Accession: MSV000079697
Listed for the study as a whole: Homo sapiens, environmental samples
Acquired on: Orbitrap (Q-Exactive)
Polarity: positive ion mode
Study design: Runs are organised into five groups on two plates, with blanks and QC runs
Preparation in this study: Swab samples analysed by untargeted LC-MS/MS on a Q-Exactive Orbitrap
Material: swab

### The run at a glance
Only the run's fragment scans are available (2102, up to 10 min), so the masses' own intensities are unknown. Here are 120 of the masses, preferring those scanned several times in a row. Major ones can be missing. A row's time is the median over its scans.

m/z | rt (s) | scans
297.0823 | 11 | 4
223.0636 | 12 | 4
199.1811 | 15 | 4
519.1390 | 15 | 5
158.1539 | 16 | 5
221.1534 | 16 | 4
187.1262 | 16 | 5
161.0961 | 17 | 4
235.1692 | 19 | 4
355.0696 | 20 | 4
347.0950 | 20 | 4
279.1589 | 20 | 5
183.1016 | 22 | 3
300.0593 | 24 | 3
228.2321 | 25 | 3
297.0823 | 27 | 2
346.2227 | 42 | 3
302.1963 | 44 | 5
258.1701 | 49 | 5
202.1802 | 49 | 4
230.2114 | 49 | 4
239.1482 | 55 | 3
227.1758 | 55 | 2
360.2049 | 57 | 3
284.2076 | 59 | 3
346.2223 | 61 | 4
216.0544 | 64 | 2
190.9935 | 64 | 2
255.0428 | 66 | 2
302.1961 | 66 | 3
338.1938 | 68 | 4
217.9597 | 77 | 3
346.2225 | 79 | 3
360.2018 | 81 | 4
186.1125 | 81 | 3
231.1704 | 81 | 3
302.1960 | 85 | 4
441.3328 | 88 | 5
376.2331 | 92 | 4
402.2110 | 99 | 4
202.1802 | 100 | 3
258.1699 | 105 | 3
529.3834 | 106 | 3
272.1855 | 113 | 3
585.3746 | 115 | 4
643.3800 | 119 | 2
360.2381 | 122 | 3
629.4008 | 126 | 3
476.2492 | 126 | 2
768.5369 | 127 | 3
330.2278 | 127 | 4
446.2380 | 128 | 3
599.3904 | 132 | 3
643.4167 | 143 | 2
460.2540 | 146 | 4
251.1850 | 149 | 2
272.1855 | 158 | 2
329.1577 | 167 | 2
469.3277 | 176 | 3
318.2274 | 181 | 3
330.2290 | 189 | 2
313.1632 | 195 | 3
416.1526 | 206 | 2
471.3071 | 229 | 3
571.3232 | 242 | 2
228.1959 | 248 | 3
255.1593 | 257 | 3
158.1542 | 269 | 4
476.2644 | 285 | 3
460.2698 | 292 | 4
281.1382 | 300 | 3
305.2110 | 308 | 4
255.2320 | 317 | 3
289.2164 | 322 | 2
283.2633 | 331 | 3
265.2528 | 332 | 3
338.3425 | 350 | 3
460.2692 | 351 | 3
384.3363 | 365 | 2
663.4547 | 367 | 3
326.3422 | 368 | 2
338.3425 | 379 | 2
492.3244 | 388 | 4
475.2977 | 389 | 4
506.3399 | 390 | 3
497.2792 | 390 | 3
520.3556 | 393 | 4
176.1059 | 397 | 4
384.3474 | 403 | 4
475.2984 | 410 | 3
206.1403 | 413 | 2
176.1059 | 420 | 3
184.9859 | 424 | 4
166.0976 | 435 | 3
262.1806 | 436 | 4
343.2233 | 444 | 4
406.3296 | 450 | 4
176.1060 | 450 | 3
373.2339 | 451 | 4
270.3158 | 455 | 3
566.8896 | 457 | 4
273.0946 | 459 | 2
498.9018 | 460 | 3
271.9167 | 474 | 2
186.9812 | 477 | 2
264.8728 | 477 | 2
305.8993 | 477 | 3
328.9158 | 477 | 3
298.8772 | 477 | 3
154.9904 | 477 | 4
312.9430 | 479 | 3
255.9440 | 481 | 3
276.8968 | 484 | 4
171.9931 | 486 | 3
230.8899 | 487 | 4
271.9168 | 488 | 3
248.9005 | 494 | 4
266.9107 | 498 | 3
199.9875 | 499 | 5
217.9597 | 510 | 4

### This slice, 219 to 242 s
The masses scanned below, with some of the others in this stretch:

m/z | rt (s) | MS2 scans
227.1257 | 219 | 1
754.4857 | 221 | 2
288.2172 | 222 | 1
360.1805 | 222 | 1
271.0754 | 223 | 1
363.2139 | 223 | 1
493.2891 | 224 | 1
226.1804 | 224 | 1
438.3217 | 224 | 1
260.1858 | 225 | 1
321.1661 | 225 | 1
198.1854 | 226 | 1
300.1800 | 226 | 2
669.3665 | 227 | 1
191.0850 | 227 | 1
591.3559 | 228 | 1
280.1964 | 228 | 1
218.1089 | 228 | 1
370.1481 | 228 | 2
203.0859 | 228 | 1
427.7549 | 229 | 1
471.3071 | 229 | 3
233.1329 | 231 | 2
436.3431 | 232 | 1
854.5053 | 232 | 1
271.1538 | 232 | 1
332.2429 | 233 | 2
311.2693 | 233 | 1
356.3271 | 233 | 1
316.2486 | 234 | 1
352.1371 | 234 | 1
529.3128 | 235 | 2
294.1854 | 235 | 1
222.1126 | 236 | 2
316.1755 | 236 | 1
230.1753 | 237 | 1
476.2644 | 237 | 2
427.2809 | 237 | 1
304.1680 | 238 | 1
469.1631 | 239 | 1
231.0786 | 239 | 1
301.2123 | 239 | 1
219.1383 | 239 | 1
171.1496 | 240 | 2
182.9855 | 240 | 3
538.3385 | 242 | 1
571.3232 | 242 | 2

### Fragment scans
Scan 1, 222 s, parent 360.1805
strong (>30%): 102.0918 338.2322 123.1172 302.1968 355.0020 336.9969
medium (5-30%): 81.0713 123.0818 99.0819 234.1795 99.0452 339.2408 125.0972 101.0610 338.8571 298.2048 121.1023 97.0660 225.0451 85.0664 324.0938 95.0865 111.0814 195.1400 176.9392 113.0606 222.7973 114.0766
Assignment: Best ion formula, uncertain: C20H26NO5+. A better scan would help confirm this.

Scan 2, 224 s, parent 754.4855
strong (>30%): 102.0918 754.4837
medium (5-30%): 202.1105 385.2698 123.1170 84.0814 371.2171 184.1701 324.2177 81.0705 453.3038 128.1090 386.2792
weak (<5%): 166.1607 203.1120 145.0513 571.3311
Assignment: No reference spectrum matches. Formula candidates: C39H68N3O11+ 0.09. Low-mass fragments fit 102.0918 C5H12NO+, 84.0814 C5H10N+, 81.0705 C6H9+. Often a marker: 84.0814 (lysine or pipecolate immonium); isomers are possible.

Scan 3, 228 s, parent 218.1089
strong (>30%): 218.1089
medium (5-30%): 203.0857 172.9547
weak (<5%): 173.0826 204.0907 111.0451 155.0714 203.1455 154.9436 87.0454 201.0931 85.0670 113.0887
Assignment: Best ion formula, uncertain: C9H14N4NaO+. What was isolated is the M+1 isotope of that ion.

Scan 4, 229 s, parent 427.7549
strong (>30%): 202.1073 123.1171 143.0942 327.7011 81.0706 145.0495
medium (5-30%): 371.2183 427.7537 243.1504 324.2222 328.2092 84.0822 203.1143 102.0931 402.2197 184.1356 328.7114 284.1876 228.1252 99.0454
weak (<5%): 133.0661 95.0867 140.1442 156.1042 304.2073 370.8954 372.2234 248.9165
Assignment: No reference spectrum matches. No formula scored well. Low-mass fragments fit 81.0706 C6H9+.

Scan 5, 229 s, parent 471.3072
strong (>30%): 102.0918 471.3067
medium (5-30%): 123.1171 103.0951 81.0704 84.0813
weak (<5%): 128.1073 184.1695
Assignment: Best ion formula, uncertain: C24H43N2O7+. Confidence 0.80.
Fragment ions:
m/z 81.0704 C6H9+
m/z 84.0813 C5H10N+
m/z 102.0918 C5H12NO+
m/z 128.1073 C7H14NO+
m/z 471.3067 C24H43N2O7+ precursor

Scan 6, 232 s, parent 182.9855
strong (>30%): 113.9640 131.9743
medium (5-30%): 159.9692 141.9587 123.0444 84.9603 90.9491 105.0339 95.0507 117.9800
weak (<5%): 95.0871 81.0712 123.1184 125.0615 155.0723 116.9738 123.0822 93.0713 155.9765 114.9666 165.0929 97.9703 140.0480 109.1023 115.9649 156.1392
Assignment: Likely inorganic or metal-containing ion. Confidence 0.80.

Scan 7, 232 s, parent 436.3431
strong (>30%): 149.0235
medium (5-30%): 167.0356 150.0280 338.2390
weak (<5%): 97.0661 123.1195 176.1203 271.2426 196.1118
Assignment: C26H46NO4+; most likely C26H42O4 as [M+NH4]+. No structure assigned. Confidence 0.83. Likely class: Benzene and substituted derivatives.
Fragment ions:
m/z 149.0235 C8H5O3+
Ranked candidates for C26H42O4 [M+NH4]+:
Dinonyl phthalate, CCCCCCCCCOC(=O)c1ccccc1C(=O)OCCCCCCCCC, p=10%
dinonan-2-yl benzene-1,3-dicarboxylate, CCCCCCCC(C)OC(=O)c1cccc(C(=O)OC(C)CCCCCCC)c1, p=3%
Di(2,6-dimethyl-4-heptyl) phthalate, CC(C)CC(CC(C)C)OC(=O)c1ccccc1C(=O)OC(CC(C)C)CC(C)C, p=3%
other, p=84%

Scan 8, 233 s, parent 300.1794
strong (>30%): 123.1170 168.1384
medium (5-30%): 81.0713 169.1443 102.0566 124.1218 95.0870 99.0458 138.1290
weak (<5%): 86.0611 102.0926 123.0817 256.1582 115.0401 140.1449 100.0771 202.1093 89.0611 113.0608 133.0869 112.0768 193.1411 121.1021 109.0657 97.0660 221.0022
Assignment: Best ion formula, uncertain: C15H26NO5+. A better scan would help confirm this. Confidence 0.60.
Fragment ions:
m/z 86.0611 C4H8NO+
m/z 138.1290 C9H16N+ (loss of C6H10O5)
m/z 168.1384 C10H18NO+ (loss of C5H8O4)

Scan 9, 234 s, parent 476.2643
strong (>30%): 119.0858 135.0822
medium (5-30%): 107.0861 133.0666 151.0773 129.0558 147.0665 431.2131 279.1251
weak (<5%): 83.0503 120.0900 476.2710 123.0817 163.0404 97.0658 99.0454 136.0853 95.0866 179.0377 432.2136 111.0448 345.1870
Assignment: Best ion formula, uncertain: C24H39NNaO7+. Another ion of the same compound would help confirm this. Confidence 0.72.
Fragment ions:
m/z 83.0503 C5H7O+
m/z 97.0658 C6H9O+
m/z 107.0861 C8H11+
m/z 119.0858 C9H11+
m/z 123.0817 C8H11O+
m/z 129.0558 C6H9O3+
m/z 147.0665 C6H11O4+
m/z 163.0404 C9H7O3+
m/z 279.1251 C15H19O5+ (loss of C9H20NNaO2)

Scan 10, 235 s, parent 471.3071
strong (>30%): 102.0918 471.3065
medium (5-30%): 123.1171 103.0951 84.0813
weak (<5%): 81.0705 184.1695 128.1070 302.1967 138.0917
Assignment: Best ion formula, uncertain: C24H43N2O7+. Confidence 0.80.
Fragment ions:
m/z 81.0705 C6H9+
m/z 84.0813 C5H10N+
m/z 102.0918 C5H12NO+
m/z 471.3065 C24H43N2O7+ precursor

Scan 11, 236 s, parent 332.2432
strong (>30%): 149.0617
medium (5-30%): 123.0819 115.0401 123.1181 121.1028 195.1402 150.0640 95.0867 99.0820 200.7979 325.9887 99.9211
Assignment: Best ion formula, uncertain: C17H34NO5+. Another ion of the same compound would help confirm this. Some main peaks are unassigned, so the spectrum may be mixed.

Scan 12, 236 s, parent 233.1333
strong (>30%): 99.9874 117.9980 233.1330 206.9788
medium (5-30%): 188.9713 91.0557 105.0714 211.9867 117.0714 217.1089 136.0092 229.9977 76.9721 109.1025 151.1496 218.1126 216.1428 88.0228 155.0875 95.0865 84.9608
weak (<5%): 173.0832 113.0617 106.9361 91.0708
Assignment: The ion is C18H17+. A better scan would help confirm this. Some main peaks are unassigned, so the spectrum may be mixed.

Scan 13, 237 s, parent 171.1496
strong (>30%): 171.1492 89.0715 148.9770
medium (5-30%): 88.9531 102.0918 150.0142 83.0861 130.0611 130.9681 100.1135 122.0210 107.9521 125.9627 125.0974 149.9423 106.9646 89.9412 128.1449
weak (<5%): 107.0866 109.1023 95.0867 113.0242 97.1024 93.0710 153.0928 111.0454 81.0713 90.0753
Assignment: C9H19N2O+; most likely C9H18N2O as [M+H]+. No structure assigned.

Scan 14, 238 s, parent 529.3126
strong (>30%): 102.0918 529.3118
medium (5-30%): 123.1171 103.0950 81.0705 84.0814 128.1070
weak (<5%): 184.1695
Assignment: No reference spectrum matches. Formula candidates: C26H45N2O9+ 0.41. Low-mass fragments fit 102.0918 C5H12NO+, 84.0814 C5H10N+, 81.0705 C6H9+.

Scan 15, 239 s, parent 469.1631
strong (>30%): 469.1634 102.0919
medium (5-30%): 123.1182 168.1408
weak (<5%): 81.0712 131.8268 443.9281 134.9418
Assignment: Best ion formula, uncertain: C24H30KO7+. Another ion of the same compound would help confirm this.

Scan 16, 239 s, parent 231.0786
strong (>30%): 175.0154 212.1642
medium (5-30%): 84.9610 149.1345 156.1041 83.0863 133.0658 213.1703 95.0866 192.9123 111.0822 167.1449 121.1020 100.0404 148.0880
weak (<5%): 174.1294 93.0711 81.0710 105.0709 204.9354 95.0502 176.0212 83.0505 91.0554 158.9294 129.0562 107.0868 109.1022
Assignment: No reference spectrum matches. No formula scored well. Precursor loses C4H8 to 175.0154. Low-mass fragments fit 121.1020 C9H13+, 95.0866 C7H11+, 83.0863 C6H11+.

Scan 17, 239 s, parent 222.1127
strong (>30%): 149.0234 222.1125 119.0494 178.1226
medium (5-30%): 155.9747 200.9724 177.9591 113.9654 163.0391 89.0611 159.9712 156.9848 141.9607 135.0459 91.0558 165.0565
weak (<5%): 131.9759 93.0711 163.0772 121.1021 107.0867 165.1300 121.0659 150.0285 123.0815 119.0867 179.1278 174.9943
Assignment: Best ion formula, uncertain: C12H16NO3+. Confidence 0.90.
Fragment ions:
m/z 93.0711 C7H9+ (loss of C5H7NO3)
m/z 107.0867 C8H11+ (loss of C4H5NO3)
m/z 119.0494 C8H7O+ (loss of C4H9NO2)
m/z 121.1021 C9H13+ (loss of C3H3NO3)
m/z 149.0234 C8H5O3+ (loss of C4H11N)
m/z 163.0391 C9H7O3+ (loss of C3H9N)
m/z 178.1226 C11H16NO+ (loss of CO2)
m/z 222.1125 C12H16NO3+ precursor

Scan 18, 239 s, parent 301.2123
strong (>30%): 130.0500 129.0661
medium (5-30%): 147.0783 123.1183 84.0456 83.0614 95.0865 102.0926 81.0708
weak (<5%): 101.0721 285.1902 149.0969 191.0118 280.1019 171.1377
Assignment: [M+H]+ of C15H28N2O4; best candidate, uncertain: Gln-C10:0, CCCCCCCCCC(=O)NC(CCC(N)=O)C(=O)O. Confidence 0.64. Likely class: Carboxylic acids and derivatives.
Fragment ions:
m/z 81.0708 C6H9+
m/z 83.0614 C4H7N2+
m/z 84.0456 C4H6NO+
m/z 95.0865 C7H11+
m/z 101.0721 C4H9N2O+
m/z 102.0926 C5H12NO+ (loss of C10H17NO3)
m/z 129.0661 C5H9N2O2+ (loss of C10H20O2)
m/z 130.0500 C5H8NO3+ (loss of C10H21NO)
m/z 149.0969 C10H13O+
Ranked candidates for C15H28N2O4 [M+H]+:
Gln-C10:0, CCCCCCCCCC(=O)NC(CCC(N)=O)C(=O)O, p=64%
2-amino-5-(decanoylamino)-5-oxopentanoic acid, CCCCCCCCCC(=O)NC(=O)CCC(N)C(=O)O, p=4%
other, p=32%

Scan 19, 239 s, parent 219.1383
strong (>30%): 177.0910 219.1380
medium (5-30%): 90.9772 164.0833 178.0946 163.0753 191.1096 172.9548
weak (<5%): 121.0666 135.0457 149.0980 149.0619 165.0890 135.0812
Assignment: C14H19O2+; most likely C14H18O2 as [M+H]+. No structure assigned. Confidence 0.72.
Fragment ions:
m/z 163.0753 C10H11O2+ (loss of C4H8)
m/z 164.0833 C10H12O2+•
m/z 177.0910 C11H13O2+ (loss of C3H6)
m/z 219.1380 C14H19O2+ precursor
Ranked candidates for C14H18O2 [M+H]+:
2,2,7,7-tetramethyl-3,6-dihydrofuro[3,2-g][1]benzofuran, CC1(C)Cc2ccc3c(c2O1)OC(C)(C)C3, p=22%
2,2-dimethyl-7-(2-methylprop-2-enoxy)-3H-1-benzofuran, C=C(C)COc1cccc2c1OC(C)(C)C2, p=16%
3,8-dimethyl-2,3,4,7,8,9-hexahydropyrano[2,3-g]chromene, CC1COc2cc3c(cc2C1)OCC(C)C3, p=6%
other, p=56%

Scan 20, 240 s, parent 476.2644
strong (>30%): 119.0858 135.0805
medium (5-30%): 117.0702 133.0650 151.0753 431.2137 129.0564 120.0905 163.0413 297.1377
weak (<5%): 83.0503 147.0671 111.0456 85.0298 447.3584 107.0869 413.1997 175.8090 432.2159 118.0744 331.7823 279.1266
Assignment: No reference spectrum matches. No formula scored well. Low-mass fragments fit 119.0858 C9H11+, 117.0702 C9H9+.

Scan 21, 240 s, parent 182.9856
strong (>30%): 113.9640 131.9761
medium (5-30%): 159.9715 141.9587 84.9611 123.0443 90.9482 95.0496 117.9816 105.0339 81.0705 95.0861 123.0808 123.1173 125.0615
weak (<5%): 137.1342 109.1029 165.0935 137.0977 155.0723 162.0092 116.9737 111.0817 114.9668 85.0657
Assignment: Likely inorganic or metal-containing ion. Confidence 0.80.

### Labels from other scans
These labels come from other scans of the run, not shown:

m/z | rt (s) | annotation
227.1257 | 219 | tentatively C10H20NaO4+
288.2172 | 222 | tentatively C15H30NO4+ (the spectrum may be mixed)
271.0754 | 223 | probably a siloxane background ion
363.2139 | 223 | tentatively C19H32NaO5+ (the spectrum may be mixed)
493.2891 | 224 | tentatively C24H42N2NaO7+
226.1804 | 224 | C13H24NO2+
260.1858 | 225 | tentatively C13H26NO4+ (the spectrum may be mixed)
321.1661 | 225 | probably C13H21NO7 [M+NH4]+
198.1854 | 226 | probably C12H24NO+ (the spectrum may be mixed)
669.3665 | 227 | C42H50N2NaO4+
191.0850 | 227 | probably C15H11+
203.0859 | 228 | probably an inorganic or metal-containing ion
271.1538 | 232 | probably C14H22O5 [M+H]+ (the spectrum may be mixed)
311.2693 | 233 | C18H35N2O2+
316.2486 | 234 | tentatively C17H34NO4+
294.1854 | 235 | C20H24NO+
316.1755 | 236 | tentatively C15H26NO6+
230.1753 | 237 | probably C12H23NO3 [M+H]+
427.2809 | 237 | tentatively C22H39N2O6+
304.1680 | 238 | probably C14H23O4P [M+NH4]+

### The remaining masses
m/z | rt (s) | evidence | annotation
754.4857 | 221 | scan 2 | unassigned
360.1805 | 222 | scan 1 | tentatively C20H26NO5+
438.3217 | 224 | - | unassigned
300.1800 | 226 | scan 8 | tentatively C15H26NO5+
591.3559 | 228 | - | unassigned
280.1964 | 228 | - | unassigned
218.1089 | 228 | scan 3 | perhaps an isotope peak of C9H14N4NaO+
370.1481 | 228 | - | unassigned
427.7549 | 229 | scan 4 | unassigned
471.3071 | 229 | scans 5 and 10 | tentatively C24H43N2O7+
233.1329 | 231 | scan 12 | probably C18H17+ (the spectrum may be mixed)
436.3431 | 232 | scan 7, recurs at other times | probably C26H42O4 [M+NH4]+ (perhaps background, or a peak's tail)
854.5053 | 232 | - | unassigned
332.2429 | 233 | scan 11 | tentatively C17H34NO5+ (the spectrum may be mixed)
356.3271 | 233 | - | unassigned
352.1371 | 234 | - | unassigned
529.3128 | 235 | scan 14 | unassigned
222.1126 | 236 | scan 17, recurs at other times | tentatively C12H16NO3+ (perhaps background, or a peak's tail)
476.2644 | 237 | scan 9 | tentatively C24H39NNaO7+
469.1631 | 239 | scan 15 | tentatively C24H30KO7+
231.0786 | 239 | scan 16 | unassigned
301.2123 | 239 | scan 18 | tentatively Gln-C10:0, C15H28N2O4 [M+H]+
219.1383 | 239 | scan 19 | probably C14H18O2 [M+H]+
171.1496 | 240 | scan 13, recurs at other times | probably C9H18N2O [M+H]+ (perhaps background, or a peak's tail)
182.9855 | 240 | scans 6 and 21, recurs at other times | probably an inorganic or metal-containing ion (perhaps background, or a peak's tail)
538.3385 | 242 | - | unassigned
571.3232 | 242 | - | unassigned